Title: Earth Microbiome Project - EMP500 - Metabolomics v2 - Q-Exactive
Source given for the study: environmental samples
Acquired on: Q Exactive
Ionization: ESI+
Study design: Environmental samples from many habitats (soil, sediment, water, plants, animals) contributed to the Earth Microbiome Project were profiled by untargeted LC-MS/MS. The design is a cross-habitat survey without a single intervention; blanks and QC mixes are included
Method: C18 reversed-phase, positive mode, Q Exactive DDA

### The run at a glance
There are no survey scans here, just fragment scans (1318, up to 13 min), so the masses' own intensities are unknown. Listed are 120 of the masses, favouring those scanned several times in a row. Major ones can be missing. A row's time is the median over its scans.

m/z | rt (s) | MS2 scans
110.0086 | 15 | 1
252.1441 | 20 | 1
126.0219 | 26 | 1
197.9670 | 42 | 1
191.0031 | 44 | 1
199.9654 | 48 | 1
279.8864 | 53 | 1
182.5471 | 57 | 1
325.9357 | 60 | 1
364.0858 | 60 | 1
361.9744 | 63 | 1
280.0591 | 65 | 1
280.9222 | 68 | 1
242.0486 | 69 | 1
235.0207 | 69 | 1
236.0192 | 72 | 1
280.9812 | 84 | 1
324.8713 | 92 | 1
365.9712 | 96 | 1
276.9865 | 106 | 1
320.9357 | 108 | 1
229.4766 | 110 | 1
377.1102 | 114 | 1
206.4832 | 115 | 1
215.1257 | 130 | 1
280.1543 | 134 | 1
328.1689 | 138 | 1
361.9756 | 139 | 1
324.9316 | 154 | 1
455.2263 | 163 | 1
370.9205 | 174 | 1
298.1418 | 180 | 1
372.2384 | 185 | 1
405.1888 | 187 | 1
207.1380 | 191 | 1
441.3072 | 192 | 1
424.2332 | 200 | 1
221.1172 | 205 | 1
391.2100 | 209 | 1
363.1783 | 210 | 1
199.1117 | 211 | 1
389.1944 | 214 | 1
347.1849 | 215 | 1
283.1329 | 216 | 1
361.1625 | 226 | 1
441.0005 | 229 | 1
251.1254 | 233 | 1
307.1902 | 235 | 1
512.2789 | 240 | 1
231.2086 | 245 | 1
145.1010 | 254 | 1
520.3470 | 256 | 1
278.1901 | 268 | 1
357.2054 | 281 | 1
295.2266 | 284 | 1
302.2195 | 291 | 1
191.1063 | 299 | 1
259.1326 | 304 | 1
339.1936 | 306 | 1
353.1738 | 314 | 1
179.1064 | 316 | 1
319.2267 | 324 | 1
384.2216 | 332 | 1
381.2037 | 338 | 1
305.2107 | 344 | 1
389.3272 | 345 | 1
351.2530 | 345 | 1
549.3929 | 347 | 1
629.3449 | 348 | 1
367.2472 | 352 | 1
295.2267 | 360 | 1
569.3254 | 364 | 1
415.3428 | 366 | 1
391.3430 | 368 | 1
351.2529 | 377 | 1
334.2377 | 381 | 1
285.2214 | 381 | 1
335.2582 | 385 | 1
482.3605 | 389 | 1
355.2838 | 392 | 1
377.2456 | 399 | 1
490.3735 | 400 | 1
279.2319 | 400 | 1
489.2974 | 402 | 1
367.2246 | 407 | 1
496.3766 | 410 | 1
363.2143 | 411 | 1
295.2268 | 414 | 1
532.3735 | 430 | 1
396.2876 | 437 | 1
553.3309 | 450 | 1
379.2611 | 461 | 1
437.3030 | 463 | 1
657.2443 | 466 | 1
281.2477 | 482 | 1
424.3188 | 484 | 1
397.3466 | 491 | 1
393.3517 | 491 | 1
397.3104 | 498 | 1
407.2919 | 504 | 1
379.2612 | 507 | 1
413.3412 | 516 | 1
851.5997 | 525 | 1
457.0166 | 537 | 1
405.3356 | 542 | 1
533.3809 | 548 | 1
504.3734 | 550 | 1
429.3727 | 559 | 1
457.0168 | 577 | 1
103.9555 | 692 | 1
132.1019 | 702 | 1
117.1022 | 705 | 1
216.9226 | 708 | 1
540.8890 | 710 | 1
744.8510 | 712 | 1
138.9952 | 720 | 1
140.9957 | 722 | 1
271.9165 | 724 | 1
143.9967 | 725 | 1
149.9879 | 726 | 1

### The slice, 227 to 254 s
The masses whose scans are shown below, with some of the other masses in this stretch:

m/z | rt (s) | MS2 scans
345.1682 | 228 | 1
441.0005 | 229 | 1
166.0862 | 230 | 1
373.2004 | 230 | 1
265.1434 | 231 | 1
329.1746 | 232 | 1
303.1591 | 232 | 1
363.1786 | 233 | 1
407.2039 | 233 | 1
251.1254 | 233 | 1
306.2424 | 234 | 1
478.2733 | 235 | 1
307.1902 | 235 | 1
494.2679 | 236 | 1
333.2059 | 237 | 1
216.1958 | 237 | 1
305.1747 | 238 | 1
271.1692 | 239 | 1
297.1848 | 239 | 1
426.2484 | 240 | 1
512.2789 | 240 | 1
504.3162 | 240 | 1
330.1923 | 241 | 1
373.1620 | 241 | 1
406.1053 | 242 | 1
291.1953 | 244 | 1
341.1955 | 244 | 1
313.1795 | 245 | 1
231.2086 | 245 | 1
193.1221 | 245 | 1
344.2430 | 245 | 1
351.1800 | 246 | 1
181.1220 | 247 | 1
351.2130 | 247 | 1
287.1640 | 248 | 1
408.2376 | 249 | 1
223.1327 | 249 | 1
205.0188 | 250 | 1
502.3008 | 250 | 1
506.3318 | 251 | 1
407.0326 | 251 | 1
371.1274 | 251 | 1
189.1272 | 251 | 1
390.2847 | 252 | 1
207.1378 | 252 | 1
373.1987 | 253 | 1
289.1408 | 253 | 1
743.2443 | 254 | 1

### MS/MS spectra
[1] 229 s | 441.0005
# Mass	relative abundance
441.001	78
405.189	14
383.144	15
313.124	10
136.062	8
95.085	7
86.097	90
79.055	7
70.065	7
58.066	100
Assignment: Fragments with one fitting formula: 86.097 C5H12N+, 79.055 C6H7+, 70.065 C4H8N+, 58.066 C3H8N+.

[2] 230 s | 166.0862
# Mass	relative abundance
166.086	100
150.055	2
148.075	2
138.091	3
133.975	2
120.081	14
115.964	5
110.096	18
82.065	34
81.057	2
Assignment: Composition C9H12NO2+; not identified further.
Peak formulas, by exact mass: 166.086 = precursor; 150.055 = C8H8NO2+ (loss of CH4); 148.075 = C9H10NO+ (loss of H2O); 138.091 = C8H12NO+ (loss of CO); 120.081 = C8H10N+ (loss of CH2O2); 110.096 = C7H12N+ (loss of C2O2); 82.065 = C5H8N+ (loss of C4H4O2)

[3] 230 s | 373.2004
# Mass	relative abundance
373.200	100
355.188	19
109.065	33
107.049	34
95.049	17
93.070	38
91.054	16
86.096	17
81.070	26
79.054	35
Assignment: Fragments with one fitting formula: 109.065 C7H9O+, 107.049 C7H7O+, 95.049 C6H7O+, 93.070 C7H9+, 91.054 C7H7+, 86.096 C5H12N+, 81.070 C6H9+, 79.054 C6H7+.

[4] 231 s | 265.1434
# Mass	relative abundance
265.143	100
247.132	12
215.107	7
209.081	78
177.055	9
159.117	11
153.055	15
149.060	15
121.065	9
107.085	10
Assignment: Composition C15H21O4+; not identified further.
Peak formulas, by exact mass: 265.143 = precursor; 247.132 = C15H19O3+ (loss of H2O); 215.107 = C14H15O2+; 209.081 = C11H13O4+ (loss of C4H8); 177.055 = C10H9O3+ (loss of C5H12O); 159.117 = C12H15+; 153.055 = C8H9O3+; 149.060 = C9H9O2+; 121.065 = C8H9O+; 107.085 = C8H11+

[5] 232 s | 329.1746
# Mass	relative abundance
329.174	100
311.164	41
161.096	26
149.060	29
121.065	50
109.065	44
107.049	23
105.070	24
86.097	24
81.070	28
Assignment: Precursor loses H2O to 311.164. Fragments with one fitting formula: 121.065 C8H9O+, 109.065 C7H9O+, 107.049 C7H7O+, 105.070 C8H9+, 86.097 C5H12N+, 81.070 C6H9+.

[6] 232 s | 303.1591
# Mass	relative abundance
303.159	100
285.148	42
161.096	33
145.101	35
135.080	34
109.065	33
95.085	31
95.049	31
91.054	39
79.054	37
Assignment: Composition C18H23O4+; not identified further.
Peak formulas, by exact mass: 303.159 = precursor; 285.148 = C18H21O3+ (loss of H2O); 161.096 = C11H13O+; 145.101 = C11H13+; 135.080 = C9H11O+; 109.065 = C7H9O+; 95.085 = C7H11+; 95.049 = C6H7O+; 91.054 = C7H7+; 79.054 = C6H7+

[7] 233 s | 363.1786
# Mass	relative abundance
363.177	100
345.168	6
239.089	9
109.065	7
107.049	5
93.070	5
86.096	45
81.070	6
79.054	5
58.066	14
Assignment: Precursor loses H2O to 345.168. Fragments with one fitting formula: 109.065 C7H9O+, 107.049 C7H7O+, 93.070 C7H9+, 86.096 C5H12N+, 81.070 C6H9+, 79.054 C6H7+, 58.066 C3H8N+.

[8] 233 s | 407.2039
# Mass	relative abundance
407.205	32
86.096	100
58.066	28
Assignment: Candidate ion formulas, none certain: C21H26F3N4O+, score 0.70; C17H31N2O9+, score 0.09. The first would be C21H25F3N4O as [M+H]+. If C21H26F3N4O+: fragment formulas: 86.096 C5H12N+, 58.066 C3H8N+.

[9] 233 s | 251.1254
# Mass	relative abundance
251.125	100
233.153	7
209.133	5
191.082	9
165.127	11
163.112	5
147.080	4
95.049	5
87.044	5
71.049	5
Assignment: Fragments with one fitting formula: 165.127 C11H17O+, 95.049 C6H7O+, 87.044 C4H7O2+, 71.049 C4H7O+.

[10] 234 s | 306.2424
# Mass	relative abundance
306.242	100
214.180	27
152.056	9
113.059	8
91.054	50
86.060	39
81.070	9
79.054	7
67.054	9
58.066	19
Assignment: Tentative composition C19H32NO2+.
Peak formulas, by exact mass: 306.242 = precursor; 214.180 = C12H24NO2+ (loss of C7H8); 113.059 = C6H9O2+; 91.054 = C7H7+; 86.060 = C4H8NO+; 81.070 = C6H9+; 79.054 = C6H7+; 67.054 = C5H7+; 58.066 = C3H8N+

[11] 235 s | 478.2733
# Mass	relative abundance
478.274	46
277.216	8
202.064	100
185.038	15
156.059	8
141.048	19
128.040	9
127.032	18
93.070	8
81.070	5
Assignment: Tentative composition C25H40N3O4S+.
Peak formulas, by exact mass: 478.274 = precursor; 277.216 = C18H29O2+; 156.059 = C6H10N3S+; 141.048 = C6H9N2S+; 127.032 = C5H7N2S+; 93.070 = C7H9+; 81.070 = C6H9+

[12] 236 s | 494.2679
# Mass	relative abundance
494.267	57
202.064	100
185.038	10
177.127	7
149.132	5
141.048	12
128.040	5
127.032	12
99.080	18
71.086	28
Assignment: Fragments with one fitting formula: 149.132 C11H17+, 99.080 C6H11O+, 71.086 C5H11+. Candidate ion formulas, none certain: C25H40N3O5S+, score 0.47.

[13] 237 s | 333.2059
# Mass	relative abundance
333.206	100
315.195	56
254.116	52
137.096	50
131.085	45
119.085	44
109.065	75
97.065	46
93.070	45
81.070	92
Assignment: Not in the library, but it fragments like norethindrone (C#CC1(O)CCC2C3CC=C4CC(=O)CCC4C3CCC21C) offset by +34.0055 = +H2O2. Formula C20H28O4, [M+H]+. The scaffold is a hypothesis.
Peak formulas, by exact mass: 333.206 = precursor; 315.195 = C20H27O3+ (loss of H2O); 131.085 = C10H11+; 119.085 = C9H11+; 109.065 = C7H9O+; 93.070 = C7H9+; 81.070 = C6H9+

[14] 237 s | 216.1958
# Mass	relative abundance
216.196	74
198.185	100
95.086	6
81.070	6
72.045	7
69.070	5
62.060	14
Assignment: Likely formula C12H25NO2 ([M+H]+, ion C12H26NO2+).
Peak formulas, by exact mass: 216.196 = precursor; 198.185 = C12H24NO+ (loss of H2O); 95.086 = C7H11+; 81.070 = C6H9+; 72.045 = C3H6NO+; 69.070 = C5H9+; 62.060 = C2H8NO+
Ranked candidates for C12H25NO2 [M+H]+: 12-Aminododecanoic acid, NCCCCCCCCCCCC(=O)O (12%); not listed (88%)

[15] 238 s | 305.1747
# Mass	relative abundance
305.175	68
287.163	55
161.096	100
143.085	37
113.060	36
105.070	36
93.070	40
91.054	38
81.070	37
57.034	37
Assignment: Composition C18H25O4+; not identified further.
Peak formulas, by exact mass: 305.175 = precursor; 287.163 = C18H23O3+ (loss of H2O); 161.096 = C11H13O+; 143.085 = C11H11+; 113.060 = C6H9O2+; 105.070 = C8H9+; 93.070 = C7H9+; 91.054 = C7H7+; 81.070 = C6H9+; 57.034 = C3H5O+

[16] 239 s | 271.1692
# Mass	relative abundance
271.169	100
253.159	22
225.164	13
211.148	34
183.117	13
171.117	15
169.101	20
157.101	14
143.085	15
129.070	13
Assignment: Composition C18H23O2+; not identified further.
Peak formulas, by exact mass: 271.169 = precursor; 253.159 = C18H21O+ (loss of H2O); 225.164 = C17H21+ (loss of CH2O2); 211.148 = C16H19+ (loss of C2H4O2); 183.117 = C14H15+ (loss of C4H8O2); 171.117 = C13H15+; 169.101 = C13H13+; 157.101 = C12H13+; 143.085 = C11H11+; 129.070 = C10H9+

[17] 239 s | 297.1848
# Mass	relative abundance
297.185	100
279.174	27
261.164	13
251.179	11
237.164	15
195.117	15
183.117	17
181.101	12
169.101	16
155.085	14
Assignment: Comes out with scan 13, and the two masses fit one molecule, C20H28O4, as [M+H]+ there and [M+H-2H2O]+ here. That would make the ion C20H25O2+.
Peak formulas, by exact mass: 297.185 = precursor; 279.174 = C20H23O+ (loss of H2O); 261.164 = C20H21+ (loss of 2 H2O); 251.179 = C19H23+ (loss of CH2O2); 237.164 = C18H21+ (loss of C2H4O2); 195.117 = C15H15+; 183.117 = C14H15+; 181.101 = C14H13+; 169.101 = C13H13+; 155.085 = C12H11+

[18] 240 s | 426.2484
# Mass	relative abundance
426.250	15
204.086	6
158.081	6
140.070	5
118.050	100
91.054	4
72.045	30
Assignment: Tentative composition C22H36NO7+.
Peak formulas, by exact mass: 426.250 = precursor; 204.086 = C8H14NO5+; 158.081 = C7H12NO3+; 140.070 = C7H10NO2+; 118.050 = C4H8NO3+; 91.054 = C7H7+; 72.045 = C3H6NO+

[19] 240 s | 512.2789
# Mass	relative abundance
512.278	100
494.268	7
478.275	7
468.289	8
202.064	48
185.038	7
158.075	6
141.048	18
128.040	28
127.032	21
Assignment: Precursor loses H2O to 494.268, CO2 to 468.289. Candidate ion formulas, none certain: C25H42N3O6S+, score 0.70. The first would be C25H41N3O6S as [M+H]+. If C25H42N3O6S+: assigned ions: 494.268 C25H40N3O5S+, 468.289 C24H42N3O4S+, 158.075 C6H12N3S+, 141.048 C6H9N2S+, 127.032 C5H7N2S+.

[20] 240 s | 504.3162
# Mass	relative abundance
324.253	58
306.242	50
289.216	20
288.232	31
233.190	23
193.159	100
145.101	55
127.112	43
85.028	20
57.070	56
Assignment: Likely formula C25H45NO9 ([M+H]+, ion C25H46NO9+).
Peak formulas, by exact mass: 324.253 = C19H34NO3+; 306.242 = C19H32NO2+; 233.190 = C16H25O+; 193.159 = C13H21O+; 145.101 = C11H13+; 127.112 = C8H15O+; 85.028 = C4H5O2+; 57.070 = C4H9+

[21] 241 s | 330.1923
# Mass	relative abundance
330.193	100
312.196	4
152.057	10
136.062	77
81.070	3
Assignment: Candidate ion formulas, none certain: C17H24N5O2+, score 0.60. The first would be C17H23N5O2 as [M+H]+. If C17H24N5O2+: peaks explained: 152.057 C5H6N5O+, 136.062 C5H6N5+, 81.070 C6H9+.

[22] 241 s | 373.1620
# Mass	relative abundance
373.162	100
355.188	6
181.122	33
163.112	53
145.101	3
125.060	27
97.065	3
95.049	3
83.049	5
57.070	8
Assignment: Tentative composition C19H26NaO6+. Another ion of the same compound would help confirm this.
Peak formulas, by exact mass: 373.162 = precursor; 181.122 = C11H17O2+; 163.112 = C11H15O+; 145.101 = C11H13+; 125.060 = C7H9O2+; 97.065 = C6H9O+; 95.049 = C6H7O+; 83.049 = C5H7O+; 57.070 = C4H9+

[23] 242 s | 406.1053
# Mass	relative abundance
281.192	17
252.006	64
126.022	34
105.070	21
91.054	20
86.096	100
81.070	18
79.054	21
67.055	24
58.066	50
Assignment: Tentative composition C24H17NNaO4+.

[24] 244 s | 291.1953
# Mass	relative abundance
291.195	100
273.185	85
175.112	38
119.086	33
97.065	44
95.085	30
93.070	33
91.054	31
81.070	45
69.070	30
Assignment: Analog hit: 8-[3-oxo-2-[(E)-pent-2-enyl]cyclopenten-1-yl]octanoic acid | CCC=CCC1=C(CCCCCCCC(=O)O)CCC1=O | [M+H]+ | delta -2.0157 | -H2. Formula C18H26O3, [M+H]+. Likely change: two fewer hydrogens (one more ring or double bond). The scaffold is a hypothesis.
Peak formulas, by exact mass: 291.195 = precursor; 273.185 = C18H25O2+ (loss of H2O); 175.112 = C12H15O+; 119.086 = C9H11+; 97.065 = C6H9O+; 95.085 = C7H11+; 93.070 = C7H9+; 91.054 = C7H7+; 81.070 = C6H9+

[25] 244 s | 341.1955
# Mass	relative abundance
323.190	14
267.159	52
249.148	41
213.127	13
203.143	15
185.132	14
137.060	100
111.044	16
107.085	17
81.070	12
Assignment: Likely formula C18H28O6 ([M+H]+, ion C18H29O6+).
Peak formulas, by exact mass: 267.159 = C15H23O4+ (loss of C3H6O2); 249.148 = C15H21O3+ (loss of C3H8O3); 213.127 = C15H17O+; 203.143 = C14H19O+; 185.132 = C14H17+; 137.060 = C8H9O2+; 111.044 = C6H7O2+; 107.085 = C8H11+; 81.070 = C6H9+

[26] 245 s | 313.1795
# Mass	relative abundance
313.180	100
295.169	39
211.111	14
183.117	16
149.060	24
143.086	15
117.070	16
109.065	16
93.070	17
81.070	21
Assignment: Composition C20H25O3+; not identified further.
Peak formulas, by exact mass: 313.180 = precursor; 295.169 = C20H23O2+ (loss of H2O); 211.111 = C15H15O+; 183.117 = C14H15+; 149.060 = C9H9O2+; 143.086 = C11H11+; 117.070 = C9H9+; 109.065 = C7H9O+; 93.070 = C7H9+; 81.070 = C6H9+

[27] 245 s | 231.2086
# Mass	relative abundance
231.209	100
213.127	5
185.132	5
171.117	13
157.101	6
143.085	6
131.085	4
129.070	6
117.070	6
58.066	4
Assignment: Fragments with one fitting formula: 131.085 C10H11+, 58.066 C3H8N+.

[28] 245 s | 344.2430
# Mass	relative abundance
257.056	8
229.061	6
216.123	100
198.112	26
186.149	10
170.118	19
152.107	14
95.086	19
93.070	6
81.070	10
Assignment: Likely formula C18H33NO5 ([M+H]+, ion C18H34NO5+).
Peak formulas, by exact mass: 216.123 = C10H18NO4+; 198.112 = C10H16NO3+; 186.149 = C10H20NO2+; 170.118 = C9H16NO2+; 152.107 = C9H14NO+; 95.086 = C7H11+; 93.070 = C7H9+; 81.070 = C6H9+

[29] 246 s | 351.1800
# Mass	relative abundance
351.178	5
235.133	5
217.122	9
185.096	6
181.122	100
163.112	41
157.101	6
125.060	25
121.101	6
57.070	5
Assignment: Tentative composition C19H27O6+.
Peak formulas, by exact mass: 351.178 = precursor; 235.133 = C14H19O3+; 217.122 = C14H17O2+; 185.096 = C13H13O+; 181.122 = C11H17O2+; 163.112 = C11H15O+; 157.101 = C12H13+; 125.060 = C7H9O2+; 121.101 = C9H13+; 57.070 = C4H9+
Ranked candidates for C19H26O6 [M+H]+: CC(=CC=C(O)C(=O)O)C(=O)CCC1C(=O)CCC2(C)C(O)CCC12 (24%); not listed (76%)

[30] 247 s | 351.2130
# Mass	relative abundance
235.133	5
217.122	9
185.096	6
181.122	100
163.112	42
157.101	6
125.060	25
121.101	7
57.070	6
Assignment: Fragments with one fitting formula: 157.101 C12H13+, 125.060 C7H9O2+, 121.101 C9H13+, 57.070 C4H9+. Candidate ion formulas, none certain: C15H31N2O7+, score 0.26.

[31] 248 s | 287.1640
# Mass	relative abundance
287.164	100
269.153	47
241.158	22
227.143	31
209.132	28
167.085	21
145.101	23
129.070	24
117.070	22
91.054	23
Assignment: Composition C18H23O3+; not identified further.
Peak formulas, by exact mass: 287.164 = precursor; 269.153 = C18H21O2+ (loss of H2O); 241.158 = C17H21O+ (loss of CH2O2); 227.143 = C16H19O+ (loss of C2H4O2); 209.132 = C16H17+ (loss of C2H6O3); 167.085 = C13H11+; 145.101 = C11H13+; 129.070 = C10H9+; 117.070 = C9H9+; 91.054 = C7H7+

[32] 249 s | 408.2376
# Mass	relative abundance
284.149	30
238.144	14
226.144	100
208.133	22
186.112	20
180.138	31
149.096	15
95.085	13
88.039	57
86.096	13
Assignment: Tentative composition C22H34NO6+.
Peak formulas, by exact mass: 284.149 = C14H22NO5+; 238.144 = C13H20NO3+; 226.144 = C12H20NO3+; 208.133 = C12H18NO2+; 186.112 = C9H16NO3+; 180.138 = C11H18NO+; 149.096 = C10H13O+; 95.085 = C7H11+; 88.039 = C3H6NO2+; 86.096 = C5H12N+

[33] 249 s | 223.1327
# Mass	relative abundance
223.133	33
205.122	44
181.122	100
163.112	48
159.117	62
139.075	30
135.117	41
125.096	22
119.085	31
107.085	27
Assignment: Composition C13H19O3+; not identified further.
Peak formulas, by exact mass: 223.133 = precursor; 205.122 = C13H17O2+ (loss of H2O); 181.122 = C11H17O2+ (loss of C2H2O); 163.112 = C11H15O+ (loss of C2H4O2); 159.117 = C12H15+ (loss of CH2O2 + H2O); 139.075 = C8H11O2+ (loss of C5H8O); 135.117 = C10H15+ (loss of C3H4O3); 125.096 = C8H13O+ (loss of C5H6O2); 119.085 = C9H11+; 107.085 = C8H11+

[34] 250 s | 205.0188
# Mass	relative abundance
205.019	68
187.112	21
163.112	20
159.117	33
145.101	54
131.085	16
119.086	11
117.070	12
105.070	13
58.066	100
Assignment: No annotation.

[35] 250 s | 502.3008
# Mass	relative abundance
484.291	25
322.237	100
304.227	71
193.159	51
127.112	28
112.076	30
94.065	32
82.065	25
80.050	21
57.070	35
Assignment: Likely formula C25H43NO9 ([M+H]+, ion C25H44NO9+).
Peak formulas, by exact mass: 484.291 = C25H42NO8+ (loss of H2O); 322.237 = C19H32NO3+; 304.227 = C19H30NO2+; 193.159 = C13H21O+; 127.112 = C8H15O+; 112.076 = C6H10NO+; 94.065 = C6H8N+; 82.065 = C5H8N+; 80.050 = C5H6N+; 57.070 = C4H9+

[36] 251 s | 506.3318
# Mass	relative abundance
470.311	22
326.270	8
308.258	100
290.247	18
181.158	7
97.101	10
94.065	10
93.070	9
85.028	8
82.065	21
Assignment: Likely formula C25H47NO9 ([M+H]+, ion C25H48NO9+).
Peak formulas, by exact mass: 470.311 = C25H44NO7+ (loss of 2 H2O); 326.270 = C19H36NO3+; 308.258 = C19H34NO2+; 181.158 = C12H21O+; 97.101 = C7H13+; 94.065 = C6H8N+; 93.070 = C7H9+; 85.028 = C4H5O2+; 82.065 = C5H8N+

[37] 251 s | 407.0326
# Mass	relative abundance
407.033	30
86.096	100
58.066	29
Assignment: Likely formula C15H24Br2N2O ([M+H]+, ion C15H25Br2N2O+).
Peak formulas, by exact mass: 407.033 = precursor; 86.096 = C5H12N+; 58.066 = C3H8N+
Ranked candidates for C15H24Br2N2O [M+H]+: Aplysamine-1, CN(C)CCCOc1c(Br)cc(CCN(C)C)cc1Br (46%); CNCCCc1cc(Br)c(OCCCN(C)C)c(Br)c1 (in silico) (3%); not listed (51%)

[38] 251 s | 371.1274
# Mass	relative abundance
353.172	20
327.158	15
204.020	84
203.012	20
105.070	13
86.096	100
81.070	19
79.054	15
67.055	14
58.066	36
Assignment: Fragments with one fitting formula: 105.070 C8H9+, 86.096 C5H12N+, 81.070 C6H9+, 79.054 C6H7+, 67.055 C5H7+, 58.066 C3H8N+. Candidate ion formulas, none certain: C16H23N2O6S+, score 0.18.

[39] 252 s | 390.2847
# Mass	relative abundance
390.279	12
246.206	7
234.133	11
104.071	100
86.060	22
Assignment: Formula only (level 4): ion C20H40NO6+; adduct uncertain.
Peak formulas, by exact mass: 246.206 = C13H28NO3+; 234.133 = C10H20NO5+

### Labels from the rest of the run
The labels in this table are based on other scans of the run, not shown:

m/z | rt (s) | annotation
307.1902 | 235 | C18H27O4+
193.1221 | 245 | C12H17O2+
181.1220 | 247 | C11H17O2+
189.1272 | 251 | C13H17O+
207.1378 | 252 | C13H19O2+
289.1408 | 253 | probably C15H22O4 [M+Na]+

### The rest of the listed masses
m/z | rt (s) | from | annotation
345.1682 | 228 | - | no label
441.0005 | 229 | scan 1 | no label
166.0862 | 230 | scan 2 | C9H12NO2+
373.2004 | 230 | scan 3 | no label
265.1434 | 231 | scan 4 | C15H21O4+
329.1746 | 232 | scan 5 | no label
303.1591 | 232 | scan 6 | C18H23O4+
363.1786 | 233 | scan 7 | no label
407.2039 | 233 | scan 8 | no label
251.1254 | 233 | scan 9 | no label
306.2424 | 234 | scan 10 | tentatively C19H32NO2+
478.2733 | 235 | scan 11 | tentatively C25H40N3O4S+
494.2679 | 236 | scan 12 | no label
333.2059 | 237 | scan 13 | probably C20H28O4 [M+H]+
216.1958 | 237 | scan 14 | probably C12H25NO2 [M+H]+
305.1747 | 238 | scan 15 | C18H25O4+
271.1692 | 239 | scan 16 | C18H23O2+
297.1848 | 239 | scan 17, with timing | probably [M+H-2H2O]+ of the molecule that gives 333.2059 (C20H28O4)
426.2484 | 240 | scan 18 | tentatively C22H36NO7+
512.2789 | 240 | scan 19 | no label
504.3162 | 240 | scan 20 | probably C25H45NO9 [M+H]+
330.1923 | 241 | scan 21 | no label
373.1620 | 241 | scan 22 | tentatively C19H26NaO6+
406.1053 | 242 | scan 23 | tentatively C24H17NNaO4+
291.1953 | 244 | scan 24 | probably C18H26O3 [M+H]+
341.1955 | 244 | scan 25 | probably C18H28O6 [M+H]+
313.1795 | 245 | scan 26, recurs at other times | C20H25O3+ (perhaps background, or a peak's tail)
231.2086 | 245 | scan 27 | no label
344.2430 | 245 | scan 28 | probably C18H33NO5 [M+H]+
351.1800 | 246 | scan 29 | tentatively C19H27O6+
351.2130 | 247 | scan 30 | no label
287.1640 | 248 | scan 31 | C18H23O3+
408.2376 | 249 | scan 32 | tentatively C22H34NO6+
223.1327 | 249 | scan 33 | C13H19O3+
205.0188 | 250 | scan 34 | no label
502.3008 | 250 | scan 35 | probably C25H43NO9 [M+H]+
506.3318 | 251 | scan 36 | probably C25H47NO9 [M+H]+
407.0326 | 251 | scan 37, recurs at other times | probably C15H24Br2N2O [M+H]+ (perhaps background, or a peak's tail)
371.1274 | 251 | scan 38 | no label
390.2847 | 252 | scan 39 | C20H40NO6+
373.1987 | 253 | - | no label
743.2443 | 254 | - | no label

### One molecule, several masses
- At 237 s, 2 masses probably come from one molecule, C20H28O4: 333.2059 [M+H]+ and 297.1848 [M+H-2H2O]+.